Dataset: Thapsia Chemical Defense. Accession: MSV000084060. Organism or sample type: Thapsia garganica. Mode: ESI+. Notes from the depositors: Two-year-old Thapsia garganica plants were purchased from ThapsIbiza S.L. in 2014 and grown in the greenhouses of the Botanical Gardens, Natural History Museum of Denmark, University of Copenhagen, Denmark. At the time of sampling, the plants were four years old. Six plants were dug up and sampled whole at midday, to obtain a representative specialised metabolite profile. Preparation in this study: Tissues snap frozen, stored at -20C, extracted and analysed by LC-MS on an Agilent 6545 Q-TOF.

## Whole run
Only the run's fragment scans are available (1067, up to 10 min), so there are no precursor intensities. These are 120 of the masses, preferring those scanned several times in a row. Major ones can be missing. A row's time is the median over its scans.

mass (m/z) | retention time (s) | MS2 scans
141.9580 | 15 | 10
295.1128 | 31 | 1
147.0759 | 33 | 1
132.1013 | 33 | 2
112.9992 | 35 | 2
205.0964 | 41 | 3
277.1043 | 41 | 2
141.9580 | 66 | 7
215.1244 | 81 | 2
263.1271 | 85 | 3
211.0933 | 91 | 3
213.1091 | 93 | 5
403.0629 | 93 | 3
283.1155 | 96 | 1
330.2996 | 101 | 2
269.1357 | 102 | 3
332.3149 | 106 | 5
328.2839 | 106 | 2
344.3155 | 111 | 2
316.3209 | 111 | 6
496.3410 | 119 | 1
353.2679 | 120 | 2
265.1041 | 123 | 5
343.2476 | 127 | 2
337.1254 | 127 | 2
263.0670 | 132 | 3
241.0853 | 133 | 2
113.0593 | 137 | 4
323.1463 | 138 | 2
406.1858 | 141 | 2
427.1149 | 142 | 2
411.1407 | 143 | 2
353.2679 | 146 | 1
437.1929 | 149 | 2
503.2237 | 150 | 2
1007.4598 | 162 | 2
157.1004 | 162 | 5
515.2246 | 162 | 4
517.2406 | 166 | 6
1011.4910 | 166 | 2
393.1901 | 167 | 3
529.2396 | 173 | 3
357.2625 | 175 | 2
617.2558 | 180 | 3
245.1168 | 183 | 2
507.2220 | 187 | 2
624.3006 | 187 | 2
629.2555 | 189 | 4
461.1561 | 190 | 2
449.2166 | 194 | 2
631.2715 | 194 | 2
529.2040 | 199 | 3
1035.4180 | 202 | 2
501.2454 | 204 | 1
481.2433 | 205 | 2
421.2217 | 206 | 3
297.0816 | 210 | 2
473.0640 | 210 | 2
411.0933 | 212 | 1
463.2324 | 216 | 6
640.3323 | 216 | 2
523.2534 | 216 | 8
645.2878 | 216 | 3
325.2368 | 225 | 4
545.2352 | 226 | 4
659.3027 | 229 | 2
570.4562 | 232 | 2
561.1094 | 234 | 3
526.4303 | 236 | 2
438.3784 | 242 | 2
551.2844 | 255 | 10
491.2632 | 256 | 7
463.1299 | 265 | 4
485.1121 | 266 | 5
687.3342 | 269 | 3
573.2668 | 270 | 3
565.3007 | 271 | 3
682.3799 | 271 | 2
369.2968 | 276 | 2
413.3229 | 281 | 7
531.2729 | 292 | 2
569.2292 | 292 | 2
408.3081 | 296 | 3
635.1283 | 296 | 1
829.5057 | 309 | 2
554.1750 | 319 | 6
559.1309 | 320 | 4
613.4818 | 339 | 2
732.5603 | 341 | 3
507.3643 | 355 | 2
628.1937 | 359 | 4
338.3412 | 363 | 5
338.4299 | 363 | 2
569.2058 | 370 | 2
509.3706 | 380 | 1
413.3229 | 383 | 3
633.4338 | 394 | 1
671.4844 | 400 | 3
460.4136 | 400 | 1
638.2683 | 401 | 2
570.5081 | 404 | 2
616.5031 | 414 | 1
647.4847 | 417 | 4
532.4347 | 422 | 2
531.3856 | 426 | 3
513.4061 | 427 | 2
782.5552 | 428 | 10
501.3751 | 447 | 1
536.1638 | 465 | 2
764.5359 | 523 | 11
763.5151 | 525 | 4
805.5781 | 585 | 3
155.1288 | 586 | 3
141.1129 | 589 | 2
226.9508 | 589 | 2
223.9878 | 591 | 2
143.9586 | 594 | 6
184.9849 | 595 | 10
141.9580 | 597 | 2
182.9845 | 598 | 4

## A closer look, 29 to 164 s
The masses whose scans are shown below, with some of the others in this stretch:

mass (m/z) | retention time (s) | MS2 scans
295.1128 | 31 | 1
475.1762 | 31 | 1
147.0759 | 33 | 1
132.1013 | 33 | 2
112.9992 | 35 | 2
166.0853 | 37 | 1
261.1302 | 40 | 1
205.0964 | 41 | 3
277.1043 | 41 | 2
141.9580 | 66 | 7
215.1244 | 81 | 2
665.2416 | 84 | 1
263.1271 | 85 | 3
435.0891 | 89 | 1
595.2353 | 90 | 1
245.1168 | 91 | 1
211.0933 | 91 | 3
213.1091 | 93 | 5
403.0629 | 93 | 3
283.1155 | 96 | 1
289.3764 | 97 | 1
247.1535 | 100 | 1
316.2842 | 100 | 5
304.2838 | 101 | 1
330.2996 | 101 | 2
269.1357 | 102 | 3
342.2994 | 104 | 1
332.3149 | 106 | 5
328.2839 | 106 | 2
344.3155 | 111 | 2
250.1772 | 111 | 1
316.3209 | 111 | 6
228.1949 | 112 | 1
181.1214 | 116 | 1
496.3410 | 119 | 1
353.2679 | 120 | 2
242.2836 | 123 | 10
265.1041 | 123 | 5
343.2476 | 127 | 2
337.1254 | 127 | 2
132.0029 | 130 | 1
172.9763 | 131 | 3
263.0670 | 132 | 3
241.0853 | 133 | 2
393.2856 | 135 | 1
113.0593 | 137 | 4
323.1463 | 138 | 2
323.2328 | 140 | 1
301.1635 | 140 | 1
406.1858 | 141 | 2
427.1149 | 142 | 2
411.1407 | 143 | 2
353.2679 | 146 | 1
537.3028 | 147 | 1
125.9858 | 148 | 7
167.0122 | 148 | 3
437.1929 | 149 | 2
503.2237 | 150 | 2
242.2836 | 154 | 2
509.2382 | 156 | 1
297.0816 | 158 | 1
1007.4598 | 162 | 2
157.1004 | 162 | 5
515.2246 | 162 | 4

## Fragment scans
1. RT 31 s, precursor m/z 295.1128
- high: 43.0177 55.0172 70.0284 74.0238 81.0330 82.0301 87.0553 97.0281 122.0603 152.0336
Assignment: Ion C10H19N2O8+, likely [M+H]+ of C10H18N2O8; structure open.
Peak formulas, by exact mass:
- m/z 152.0336 C7H6NO3+
- m/z 122.0603 C7H8NO+
- m/z 97.0281 C5H5O2+
- m/z 87.0553 C3H7N2O+
- m/z 81.0330 C5H5O+
- m/z 74.0238 C2H4NO2+
- m/z 70.0284 C3H4NO+
- m/z 55.0172 C3H3O+
- m/z 43.0177 C2H3O+

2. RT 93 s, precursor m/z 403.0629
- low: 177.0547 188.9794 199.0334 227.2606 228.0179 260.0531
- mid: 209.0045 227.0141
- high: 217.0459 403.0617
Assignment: Ion C17H16NaO10+, likely [M+Na]+ of C17H16O10; structure open.
Peak formulas, by exact mass:
- m/z 403.0617 precursor
- m/z 227.0141 C7H8NaO7+
- m/z 217.0459 C10H10NaO4+
- m/z 209.0045 C7H6NaO6+
- m/z 177.0547 C10H9O3+

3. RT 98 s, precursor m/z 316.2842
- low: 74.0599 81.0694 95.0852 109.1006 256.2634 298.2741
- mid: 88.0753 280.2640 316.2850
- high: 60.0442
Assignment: Ion C18H38NO3+, likely [M+H]+ of C18H37NO3; structure open.
Peak formulas, by exact mass:
- m/z 316.2850 precursor
- m/z 298.2741 C18H36NO2+ (loss of H2O)
- m/z 280.2640 C18H34NO+ (loss of 2 H2O)
- m/z 256.2634 C16H34NO+ (loss of C2H4O2)
- m/z 109.1006 C8H13+
- m/z 95.0852 C7H11+
- m/z 88.0753 C4H10NO+
- m/z 81.0694 C6H9+
- m/z 74.0599 C3H8NO+
- m/z 60.0442 C2H6NO+

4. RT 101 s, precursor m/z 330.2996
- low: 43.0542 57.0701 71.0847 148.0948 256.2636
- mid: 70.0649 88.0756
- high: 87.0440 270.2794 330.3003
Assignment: The ion is C19H40NO3+.
Peak formulas, by exact mass:
- m/z 330.3003 precursor
- m/z 270.2794 C17H36NO+ (loss of C2H4O2)
- m/z 256.2636 C16H34NO+ (loss of C3H6O2)
- m/z 88.0756 C4H10NO+
- m/z 87.0440 C4H7O2+
- m/z 71.0847 C5H11+
- m/z 70.0649 C4H8N+
- m/z 57.0701 C4H9+
- m/z 43.0542 C3H7+
Candidates for C19H39NO3 [M+H]+, with the chance of each:
- 14% CCCCCCCCCCCCCN(CCO)CCOC(C)=O (in silico)
- 86% other

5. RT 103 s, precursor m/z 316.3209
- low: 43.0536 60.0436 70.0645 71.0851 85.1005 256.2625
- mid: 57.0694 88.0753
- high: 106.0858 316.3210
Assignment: The ion is C19H42NO2+.
Peak formulas, by exact mass:
- m/z 316.3210 precursor
- m/z 256.2625 C16H34NO+ (loss of C3H8O)
- m/z 85.1005 C6H13+
- m/z 71.0851 C5H11+
- m/z 57.0694 C4H9+
- m/z 43.0536 C3H7+

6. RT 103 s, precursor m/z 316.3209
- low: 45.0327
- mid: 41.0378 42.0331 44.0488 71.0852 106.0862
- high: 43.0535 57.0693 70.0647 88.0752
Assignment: Ion C19H42NO2+, likely [M+H]+ of C19H41NO2; structure open. Class: Organonitrogen compounds.
Peak formulas, by exact mass:
- m/z 106.0862 C4H12NO2+
- m/z 88.0752 C4H10NO+
- m/z 71.0852 C5H11+
- m/z 70.0647 C4H8N+
- m/z 57.0693 C4H9+
- m/z 45.0327 C2H5O+
- m/z 44.0488 C2H6N+
- m/z 43.0535 C3H7+
- m/z 42.0331 C2H4N+
- m/z 41.0378 C3H5+
Candidates for C19H41NO2 [M+H]+, with the chance of each:
- 44% 2-[2-hydroxyethyl(pentadecyl)amino]ethanol, CCCCCCCCCCCCCCCN(CCO)CCO
- 4% 2-[2-hydroxyethyl(13-methyltetradecyl)amino]ethanol, CC(C)CCCCCCCCCCCCN(CCO)CCO
- 52% other

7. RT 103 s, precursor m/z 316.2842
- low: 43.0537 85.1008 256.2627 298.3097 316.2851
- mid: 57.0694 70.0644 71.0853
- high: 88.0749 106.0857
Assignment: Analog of Thr-C14:0 (CCCCCCCCCCCCCC(=O)NC(C(=O)O)C(C)O); mass difference -13.9793, +H2 -O. Likely C18H37NO3, observed as [M+H]+. The formula is firmer than the structure.
Peak formulas, by exact mass:
- m/z 316.2851 precursor
- m/z 106.0857 C4H12NO2+
- m/z 88.0749 C4H10NO+
- m/z 85.1008 C6H13+
- m/z 71.0853 C5H11+
- m/z 70.0644 C4H8N+
- m/z 57.0694 C4H9+

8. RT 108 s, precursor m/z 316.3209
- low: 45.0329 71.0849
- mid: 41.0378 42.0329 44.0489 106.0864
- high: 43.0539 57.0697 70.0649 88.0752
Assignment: Ion C19H42NO2+, likely [M+H]+ of C19H41NO2; structure open. Class: Organonitrogen compounds.
Peak formulas, by exact mass:
- m/z 106.0864 C4H12NO2+
- m/z 88.0752 C4H10NO+
- m/z 71.0849 C5H11+
- m/z 70.0649 C4H8N+
- m/z 57.0697 C4H9+
- m/z 45.0329 C2H5O+
- m/z 44.0489 C2H6N+
- m/z 43.0539 C3H7+
- m/z 42.0329 C2H4N+
- m/z 41.0378 C3H5+
Candidates for C19H41NO2 [M+H]+, with the chance of each:
- 44% 2-[2-hydroxyethyl(pentadecyl)amino]ethanol, CCCCCCCCCCCCCCCN(CCO)CCO
- 4% 2-[2-hydroxyethyl(13-methyltetradecyl)amino]ethanol, CC(C)CCCCCCCCCCCCN(CCO)CCO
- 52% other

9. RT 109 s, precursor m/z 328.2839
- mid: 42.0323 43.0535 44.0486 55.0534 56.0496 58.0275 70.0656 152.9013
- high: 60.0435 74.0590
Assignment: Ion C19H38NO3+, likely [M+H]+ of C19H37NO3; structure open.
Peak formulas, by exact mass:
- m/z 74.0590 C3H8NO+
- m/z 70.0656 C4H8N+
- m/z 60.0435 C2H6NO+
- m/z 58.0275 C2H4NO+
- m/z 56.0496 C3H6N+
- m/z 55.0534 C4H7+
- m/z 44.0486 C2H6N+
- m/z 43.0535 C3H7+

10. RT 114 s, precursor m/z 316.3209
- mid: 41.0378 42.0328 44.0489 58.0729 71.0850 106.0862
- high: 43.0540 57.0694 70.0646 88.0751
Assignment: Ion C19H42NO2+, likely [M+H]+ of C19H41NO2; structure open. Class: Organonitrogen compounds.
Peak formulas, by exact mass:
- m/z 106.0862 C4H12NO2+
- m/z 88.0751 C4H10NO+
- m/z 71.0850 C5H11+
- m/z 70.0646 C4H8N+
- m/z 57.0694 C4H9+
- m/z 44.0489 C2H6N+
- m/z 43.0540 C3H7+
- m/z 42.0328 C2H4N+
- m/z 41.0378 C3H5+
Candidates for C19H41NO2 [M+H]+, with the chance of each:
- 44% 2-[2-hydroxyethyl(pentadecyl)amino]ethanol, CCCCCCCCCCCCCCCN(CCO)CCO
- 4% 2-[2-hydroxyethyl(13-methyltetradecyl)amino]ethanol, CC(C)CCCCCCCCCCCCN(CCO)CCO
- 52% other

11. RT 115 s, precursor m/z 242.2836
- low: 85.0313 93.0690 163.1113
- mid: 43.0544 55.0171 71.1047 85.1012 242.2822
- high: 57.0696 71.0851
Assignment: The ion is C16H36N+. Class: Organonitrogen compounds.
Peak formulas, by exact mass:
- m/z 242.2822 precursor
- m/z 85.1012 C6H13+
- m/z 71.0851 C5H11+
- m/z 57.0696 C4H9+
- m/z 43.0544 C3H7+

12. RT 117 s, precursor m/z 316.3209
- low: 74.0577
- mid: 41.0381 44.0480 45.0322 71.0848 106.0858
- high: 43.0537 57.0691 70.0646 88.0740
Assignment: Ion C19H42NO2+, likely [M+H]+ of C19H41NO2; structure open. Class: Organonitrogen compounds.
Peak formulas, by exact mass:
- m/z 106.0858 C4H12NO2+
- m/z 71.0848 C5H11+
- m/z 70.0646 C4H8N+
- m/z 57.0691 C4H9+
- m/z 45.0322 C2H5O+
- m/z 43.0537 C3H7+
- m/z 41.0381 C3H5+
Candidates for C19H41NO2 [M+H]+, with the chance of each:
- 44% 2-[2-hydroxyethyl(pentadecyl)amino]ethanol, CCCCCCCCCCCCCCCN(CCO)CCO
- 4% 2-[2-hydroxyethyl(13-methyltetradecyl)amino]ethanol, CC(C)CCCCCCCCCCCCN(CCO)CCO
- 52% other

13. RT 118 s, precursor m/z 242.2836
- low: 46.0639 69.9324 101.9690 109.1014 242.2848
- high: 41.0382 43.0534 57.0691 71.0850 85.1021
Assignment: The ion is C16H36N+. Class: Organonitrogen compounds.
Peak formulas, by exact mass:
- m/z 242.2848 precursor
- m/z 85.1021 C6H13+
- m/z 71.0850 C5H11+
- m/z 57.0691 C4H9+
- m/z 46.0639 C2H8N+
- m/z 43.0534 C3H7+
- m/z 41.0382 C3H5+

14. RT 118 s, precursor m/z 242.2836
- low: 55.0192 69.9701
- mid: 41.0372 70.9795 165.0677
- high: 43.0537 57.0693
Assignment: The ion is C16H36N+. Class: Organonitrogen compounds.
Peak formulas, by exact mass:
- m/z 57.0693 C4H9+
- m/z 43.0537 C3H7+

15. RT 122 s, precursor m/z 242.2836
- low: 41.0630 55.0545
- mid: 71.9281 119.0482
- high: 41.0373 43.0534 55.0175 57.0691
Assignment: The ion is C16H36N+. Class: Organonitrogen compounds.
Peak formulas, by exact mass:
- m/z 57.0691 C4H9+
- m/z 43.0534 C3H7+
- m/z 41.0373 C3H5+

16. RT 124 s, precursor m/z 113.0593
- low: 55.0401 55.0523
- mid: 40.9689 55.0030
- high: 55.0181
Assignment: The ion is C6H9O2+.
Peak formulas, by exact mass:
- m/z 55.0181 C3H3O+ (loss of C3H6O)

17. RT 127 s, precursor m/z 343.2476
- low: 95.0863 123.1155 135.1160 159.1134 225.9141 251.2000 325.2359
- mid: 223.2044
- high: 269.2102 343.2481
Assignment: Best ion formula, uncertain: C19H35O5+.
Peak formulas, by exact mass:
- m/z 343.2481 precursor
- m/z 325.2359 C19H33O4+ (loss of H2O)
- m/z 269.2102 C16H29O3+ (loss of C3H6O2)
- m/z 251.2000 C16H27O2+ (loss of C3H8O3)
- m/z 223.2044 C15H27O+
- m/z 135.1160 C10H15+
- m/z 123.1155 C9H15+
- m/z 95.0863 C7H11+
Candidates for C19H34O5 [M+H]+, with the chance of each:
- 15% 2-(hydroxymethyl)-1,4-dioxacycloicosane-5,20-dione, O=C1CCCCCCCCCCCCCCC(=O)OC(CO)CO1
- 10% 16-(oxiran-2-ylmethoxy)-16-oxohexadecanoic acid, O=C(O)CCCCCCCCCCCCCCC(=O)OCC1CO1
- 8% 3-hydroxy-1,5-dioxacyclohenicosane-6,21-dione, O=C1CCCCCCCCCCCCCCC(=O)OCC(O)CO1
- 4% 9-(oxiran-2-ylmethoxycarbonyl)pentadecanoic acid, CCCCCCC(CCCCCCCC(=O)O)C(=O)OCC1CO1
- 63% other

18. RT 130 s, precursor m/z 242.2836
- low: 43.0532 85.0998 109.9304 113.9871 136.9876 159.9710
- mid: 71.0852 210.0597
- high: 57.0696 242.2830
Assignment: The ion is C16H36N+. Class: Organonitrogen compounds.
Peak formulas, by exact mass:
- m/z 242.2830 precursor
- m/z 85.0998 C6H13+
- m/z 71.0852 C5H11+
- m/z 57.0696 C4H9+
- m/z 43.0532 C3H7+

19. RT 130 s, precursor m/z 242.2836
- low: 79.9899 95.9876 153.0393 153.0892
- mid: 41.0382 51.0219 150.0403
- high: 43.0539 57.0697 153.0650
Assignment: The ion is C16H36N+. Class: Organonitrogen compounds.
Peak formulas, by exact mass:
- m/z 57.0697 C4H9+
- m/z 43.0539 C3H7+
- m/z 41.0382 C3H5+

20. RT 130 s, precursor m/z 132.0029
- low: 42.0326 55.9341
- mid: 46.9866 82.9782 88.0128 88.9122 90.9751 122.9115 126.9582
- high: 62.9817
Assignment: Reads as inorganic or metal-containing ion.

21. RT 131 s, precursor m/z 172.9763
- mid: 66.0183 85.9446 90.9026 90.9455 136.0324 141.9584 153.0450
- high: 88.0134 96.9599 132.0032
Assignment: Reads as inorganic or metal-containing ion. This scan alone may not settle the call.

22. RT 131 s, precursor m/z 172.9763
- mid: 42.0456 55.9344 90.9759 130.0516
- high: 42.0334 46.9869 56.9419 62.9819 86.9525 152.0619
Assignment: Reads as inorganic or metal-containing ion. This scan alone may not settle the call.

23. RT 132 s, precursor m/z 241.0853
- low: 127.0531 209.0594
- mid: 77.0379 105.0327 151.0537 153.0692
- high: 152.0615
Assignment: Putatively Methyl 2-benzoylbenzoate (C15H12O3, [M+H]+): COC(=O)c1ccccc1C(=O)c1ccccc1.
Peak formulas, by exact mass:
- m/z 209.0594 C14H9O2+ (loss of CH4O)
- m/z 153.0692 C12H9+ (loss of C3H4O3)
- m/z 152.0615 C12H8+•
- m/z 151.0537 C12H7+ (loss of C3H6O3)
- m/z 127.0531 C10H7+
- m/z 105.0327 C7H5O+ benzoyl
- m/z 77.0379 C6H5+ phenyl

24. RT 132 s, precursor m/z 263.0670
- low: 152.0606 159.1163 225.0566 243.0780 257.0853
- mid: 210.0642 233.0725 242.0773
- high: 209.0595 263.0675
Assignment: Elutes with scan 23, and the two masses fit one molecule, C15H12O3, as [M+H]+ there and [M+Na]+ here. [M+Na]+ of C15H12O3; best candidate, uncertain: Methyl 2-benzoylbenzoate, COC(=O)c1ccccc1C(=O)c1ccccc1. Class: Benzene and substituted derivatives. This scan alone may not settle the call.
Peak formulas, by exact mass:
- m/z 263.0675 precursor
- m/z 209.0595 C14H9O2+ (loss of CH3NaO)
Candidates for C15H12O3 [M+Na]+, with the chance of each:
- 55% Methyl 2-benzoylbenzoate, COC(=O)c1ccccc1C(=O)c1ccccc1
- 45% other

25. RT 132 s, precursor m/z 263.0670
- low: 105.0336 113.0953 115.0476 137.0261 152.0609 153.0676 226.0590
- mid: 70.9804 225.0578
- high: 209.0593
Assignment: Comes out with scan 23, and together they fit one molecule, C15H12O3, as [M+H]+ there and [M+Na]+ here. The ion is then C15H12NaO3+.
Peak formulas, by exact mass:
- m/z 209.0593 C14H9O2+ (loss of CH3NaO)
- m/z 105.0336 C7H5O+
Candidates for C15H12O3 [M+Na]+, with the chance of each:
- 24% Methyl 2-benzoylbenzoate, COC(=O)c1ccccc1C(=O)c1ccccc1
- 4% 3-methoxy-3-phenyl-2-benzofuran-1-one, COC1(c2ccccc2)OC(=O)c2ccccc21
- 72% other

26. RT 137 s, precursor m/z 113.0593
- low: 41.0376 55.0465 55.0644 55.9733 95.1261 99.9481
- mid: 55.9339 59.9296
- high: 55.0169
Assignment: Ion C6H9O2+, likely [M+H]+ of C6H8O2; structure open.
Peak formulas, by exact mass:
- m/z 55.0169 C3H3O+ (loss of C3H6O)

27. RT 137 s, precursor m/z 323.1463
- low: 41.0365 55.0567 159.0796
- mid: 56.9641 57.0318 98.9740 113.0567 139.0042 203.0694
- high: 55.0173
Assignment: Best ion formula, uncertain: C15H24NaO6+.
Peak formulas, by exact mass:
- m/z 203.0694 C12H11O3+
- m/z 159.0796 C11H11O+
- m/z 113.0567 C4H10NaO2+
- m/z 55.0173 C3H3O+
Candidates for C15H24O6 [M+Na]+, with the chance of each:
- 18% 2-[2-(2-prop-2-enoyloxypropoxy)propoxy]propyl prop-2-enoate, C=CC(=O)OCC(C)OCC(C)OCC(C)OC(=O)C=C
- 3% C=CC(=O)OCCOCC(C)(C)COCCOC(=O)C=C
- 79% other

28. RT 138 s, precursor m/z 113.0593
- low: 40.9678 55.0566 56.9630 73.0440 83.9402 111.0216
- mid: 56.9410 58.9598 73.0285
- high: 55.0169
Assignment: The ion is C6H9O2+.
Peak formulas, by exact mass:
- m/z 73.0285 C3H5O2+ (loss of C3H4)
- m/z 55.0169 C3H3O+ (loss of C3H6O)

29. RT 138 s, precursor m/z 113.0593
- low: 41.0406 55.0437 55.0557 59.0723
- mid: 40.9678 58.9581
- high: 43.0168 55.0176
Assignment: Ion C6H9O2+, likely [M+H]+ of C6H8O2; structure open.
Peak formulas, by exact mass:
- m/z 55.0176 C3H3O+ (loss of C3H6O)
- m/z 43.0168 C2H3O+ (loss of C4H6O)
Candidates for C6H8O2 [M+H]+, with the chance of each:
- 34% 1,3-Cyclohexanedione, O=C1CCCC(=O)C1
- 4% hex-5-ene-2,4-dione, C=CC(=O)CC(C)=O
- 62% other

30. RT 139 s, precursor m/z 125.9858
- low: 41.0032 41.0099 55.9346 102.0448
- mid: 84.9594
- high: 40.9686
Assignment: Reads as inorganic or metal-containing ion.

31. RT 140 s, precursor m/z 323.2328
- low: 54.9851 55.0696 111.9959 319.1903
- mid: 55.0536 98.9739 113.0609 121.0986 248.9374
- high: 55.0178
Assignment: Ion C18H31N2O3+, likely [M+H]+ of C18H30N2O3; structure open.
Peak formulas, by exact mass:
- m/z 55.0536 C4H7+
- m/z 55.0178 C3H3O+

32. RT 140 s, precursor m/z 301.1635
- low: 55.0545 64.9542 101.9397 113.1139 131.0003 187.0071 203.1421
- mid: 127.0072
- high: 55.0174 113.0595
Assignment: [M+H]+ of C15H24O6; a weak lead is 2-[2-(2-prop-2-enoyloxypropoxy)propoxy]propyl prop-2-enoate, C=CC(=O)OCC(C)OCC(C)OCC(C)OC(=O)C=C or something close to it.
Peak formulas, by exact mass:
- m/z 113.0595 C6H9O2+
- m/z 55.0545 C4H7+
- m/z 55.0174 C3H3O+
Candidates for C15H24O6 [M+H]+, with the chance of each:
- 35% 2-[2-(2-prop-2-enoyloxypropoxy)propoxy]propyl prop-2-enoate, C=CC(=O)OCC(C)OCC(C)OCC(C)OC(=O)C=C
- 10% C=CC(=O)OCC(C)OCC(C)OC(C)COC(=O)C=C
- 10% C=CC(=O)OCC(C)OC(C)COCC(C)OC(=O)C=C
- 8% C=CC(=O)OC(C)COCC(C)OCC(C)OC(=O)C=C
- 37% other

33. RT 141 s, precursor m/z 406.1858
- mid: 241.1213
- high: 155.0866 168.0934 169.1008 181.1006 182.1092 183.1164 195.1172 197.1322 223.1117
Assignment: Reads as calcium adduct ion (CaC17H34O8+).

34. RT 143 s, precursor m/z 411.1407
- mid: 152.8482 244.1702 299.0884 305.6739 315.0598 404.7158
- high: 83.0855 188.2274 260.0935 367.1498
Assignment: Best ion formula, uncertain: C21H24NaO7+.
Peak formulas, by exact mass:
- m/z 367.1498 C20H24NaO5+ (loss of CO2)
- m/z 83.0855 C6H11+

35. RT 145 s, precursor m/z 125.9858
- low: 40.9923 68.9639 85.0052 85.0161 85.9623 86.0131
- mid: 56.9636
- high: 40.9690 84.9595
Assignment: Reads as inorganic or metal-containing ion.

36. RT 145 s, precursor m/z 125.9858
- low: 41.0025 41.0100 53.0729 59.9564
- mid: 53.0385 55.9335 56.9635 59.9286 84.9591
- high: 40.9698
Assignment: Reads as inorganic or metal-containing ion.

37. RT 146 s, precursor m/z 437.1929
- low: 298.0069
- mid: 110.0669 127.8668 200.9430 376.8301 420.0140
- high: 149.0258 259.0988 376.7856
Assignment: Best ion formula, uncertain: C24H30NaO6+. This scan alone may not settle the call. Much of the strong signal is not assigned to this ion.

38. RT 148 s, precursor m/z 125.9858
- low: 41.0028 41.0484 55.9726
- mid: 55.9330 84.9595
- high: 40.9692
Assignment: Reads as inorganic or metal-containing ion.

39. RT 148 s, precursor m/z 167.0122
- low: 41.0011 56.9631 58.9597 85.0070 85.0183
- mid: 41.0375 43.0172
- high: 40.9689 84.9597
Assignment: Reads as inorganic or metal-containing ion.

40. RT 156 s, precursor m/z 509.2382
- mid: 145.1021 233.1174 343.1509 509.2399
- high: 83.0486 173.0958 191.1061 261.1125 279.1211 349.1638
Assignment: Ion C26H37O10+, likely [M+H]+ of C26H36O10; structure open.
Peak formulas, by exact mass:
- m/z 509.2399 precursor
- m/z 349.1638 C19H25O6+
- m/z 343.1509 C20H23O5+
- m/z 279.1211 C15H19O5+
- m/z 261.1125 C15H17O4+
- m/z 233.1174 C14H17O3+
- m/z 191.1061 C12H15O2+
- m/z 173.0958 C12H13O+
- m/z 83.0486 C5H7O+

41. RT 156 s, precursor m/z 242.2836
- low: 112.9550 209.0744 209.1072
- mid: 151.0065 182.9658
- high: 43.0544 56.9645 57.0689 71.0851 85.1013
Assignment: The ion is C16H36N+. Class: Organonitrogen compounds.
Peak formulas, by exact mass:
- m/z 85.1013 C6H13+
- m/z 71.0851 C5H11+
- m/z 57.0689 C4H9+
- m/z 43.0544 C3H7+

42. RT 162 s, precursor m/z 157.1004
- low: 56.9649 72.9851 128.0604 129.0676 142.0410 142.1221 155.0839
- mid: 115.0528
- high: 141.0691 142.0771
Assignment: The ion is C12H13+.
Peak formulas, by exact mass:
- m/z 142.0771 C11H10+•
- m/z 141.0691 C11H9+ (loss of CH4)
- m/z 115.0528 C9H7+ (loss of C3H6)

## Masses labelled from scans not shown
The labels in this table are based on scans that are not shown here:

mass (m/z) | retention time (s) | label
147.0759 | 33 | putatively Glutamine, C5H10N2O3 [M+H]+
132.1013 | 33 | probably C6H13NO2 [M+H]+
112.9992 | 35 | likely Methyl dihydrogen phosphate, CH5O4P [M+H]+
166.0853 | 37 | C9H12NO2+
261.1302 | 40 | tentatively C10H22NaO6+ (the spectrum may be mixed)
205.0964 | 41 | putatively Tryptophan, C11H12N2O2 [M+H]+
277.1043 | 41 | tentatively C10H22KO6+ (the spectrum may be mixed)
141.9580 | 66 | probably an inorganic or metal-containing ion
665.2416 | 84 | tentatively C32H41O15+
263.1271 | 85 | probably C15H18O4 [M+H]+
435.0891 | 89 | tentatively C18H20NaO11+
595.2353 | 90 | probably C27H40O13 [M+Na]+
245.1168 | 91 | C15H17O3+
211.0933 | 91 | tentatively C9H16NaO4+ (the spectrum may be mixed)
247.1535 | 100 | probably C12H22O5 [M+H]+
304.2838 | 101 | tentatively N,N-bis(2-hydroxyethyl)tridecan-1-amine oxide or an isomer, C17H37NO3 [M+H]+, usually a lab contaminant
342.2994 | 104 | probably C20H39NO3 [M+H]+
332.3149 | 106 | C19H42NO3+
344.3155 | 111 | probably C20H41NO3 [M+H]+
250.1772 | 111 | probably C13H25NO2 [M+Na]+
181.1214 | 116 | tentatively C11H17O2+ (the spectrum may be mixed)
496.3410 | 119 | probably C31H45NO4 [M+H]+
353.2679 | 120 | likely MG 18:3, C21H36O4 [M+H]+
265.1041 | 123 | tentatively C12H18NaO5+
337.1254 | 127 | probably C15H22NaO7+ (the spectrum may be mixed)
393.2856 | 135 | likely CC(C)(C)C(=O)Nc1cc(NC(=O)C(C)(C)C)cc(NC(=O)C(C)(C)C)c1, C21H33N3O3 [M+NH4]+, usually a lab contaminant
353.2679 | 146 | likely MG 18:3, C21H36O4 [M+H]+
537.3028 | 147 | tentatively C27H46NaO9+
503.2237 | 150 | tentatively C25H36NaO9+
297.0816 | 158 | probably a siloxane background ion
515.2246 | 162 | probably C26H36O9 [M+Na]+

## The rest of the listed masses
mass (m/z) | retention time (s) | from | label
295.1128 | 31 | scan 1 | probably C10H18N2O8 [M+H]+
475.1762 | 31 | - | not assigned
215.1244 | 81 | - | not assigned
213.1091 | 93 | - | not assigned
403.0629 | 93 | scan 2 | probably C17H16O10 [M+Na]+
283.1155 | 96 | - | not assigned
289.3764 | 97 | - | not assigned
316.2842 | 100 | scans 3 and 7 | probably C18H37NO3 [M+H]+
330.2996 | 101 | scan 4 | C19H40NO3+
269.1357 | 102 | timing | probably [M+Na]+ of the molecule that gives 247.1535 (C12H22O5)
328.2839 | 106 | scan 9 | probably C19H37NO3 [M+H]+
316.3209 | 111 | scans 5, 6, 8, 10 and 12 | probably C19H41NO2 [M+H]+
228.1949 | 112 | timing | probably [M+H]+ of the molecule that gives 250.1772 (C13H25NO2)
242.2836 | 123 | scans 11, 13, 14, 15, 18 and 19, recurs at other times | C16H36N+ (perhaps background, or a peak's tail)
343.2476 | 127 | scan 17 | tentatively C19H35O5+
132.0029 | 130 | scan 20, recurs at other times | probably an inorganic or metal-containing ion (perhaps background, or a peak's tail)
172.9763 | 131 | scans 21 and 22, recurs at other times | probably an inorganic or metal-containing ion (perhaps background, or a peak's tail)
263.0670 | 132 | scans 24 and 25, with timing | probably [M+Na]+ of the molecule that gives 241.0853 (putatively Methyl 2-benzoylbenzoate), usually a lab contaminant
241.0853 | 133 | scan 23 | putatively Methyl 2-benzoylbenzoate, C15H12O3 [M+H]+, usually a lab contaminant
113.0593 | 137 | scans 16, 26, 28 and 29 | probably C6H8O2 [M+H]+
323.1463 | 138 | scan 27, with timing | probably [M+Na]+ of the molecule that gives 301.1635 (C15H24O6), usually a lab contaminant
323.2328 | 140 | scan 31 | probably C18H30N2O3 [M+H]+
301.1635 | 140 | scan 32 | tentatively 2-[2-(2-prop-2-enoyloxypropoxy)propoxy]propyl prop-2-enoate or an isomer, C15H24O6 [M+H]+, usually a lab contaminant
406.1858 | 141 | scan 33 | probably a calcium adduct ion
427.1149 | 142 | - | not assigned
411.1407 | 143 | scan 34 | tentatively C21H24NaO7+
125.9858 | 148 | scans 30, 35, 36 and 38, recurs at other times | probably an inorganic or metal-containing ion (perhaps background, or a peak's tail)
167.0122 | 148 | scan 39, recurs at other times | probably an inorganic or metal-containing ion (perhaps background, or a peak's tail)
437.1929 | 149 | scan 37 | tentatively C24H30NaO6+ (the spectrum may be mixed)
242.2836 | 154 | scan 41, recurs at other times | C16H36N+ (perhaps background, or a peak's tail)
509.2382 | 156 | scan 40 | probably C26H36O10 [M+H]+
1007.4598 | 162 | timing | probably [2M+Na]+ of the molecule that gives 515.2246 (C26H36O9)
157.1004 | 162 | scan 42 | C12H13+

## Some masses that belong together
- At 100 s, 2 masses probably come from one molecule, C12H22O5: 247.1535 [M+H]+ and 269.1357 [M+Na]+.
- At 111 s, 2 masses probably come from one molecule, C13H25NO2: 250.1772 [M+Na]+ and 228.1949 [M+H]+.
- At 133 s, 2 masses probably come from one molecule, putatively Methyl 2-benzoylbenzoate (C15H12O3), usually a lab contaminant: 241.0853 [M+H]+ and 263.0670 [M+Na]+.
- At 140 s, 2 masses probably come from one molecule, tentatively 2-[2-(2-prop-2-enoyloxypropoxy)propoxy]propyl prop-2-enoate or an isomer (C15H24O6), usually a lab contaminant: 301.1635 [M+H]+ and 323.1463 [M+Na]+.
- At 162 s, 2 masses probably come from one molecule, C26H36O9: 515.2246 [M+Na]+ and 1007.4598 [2M+Na]+.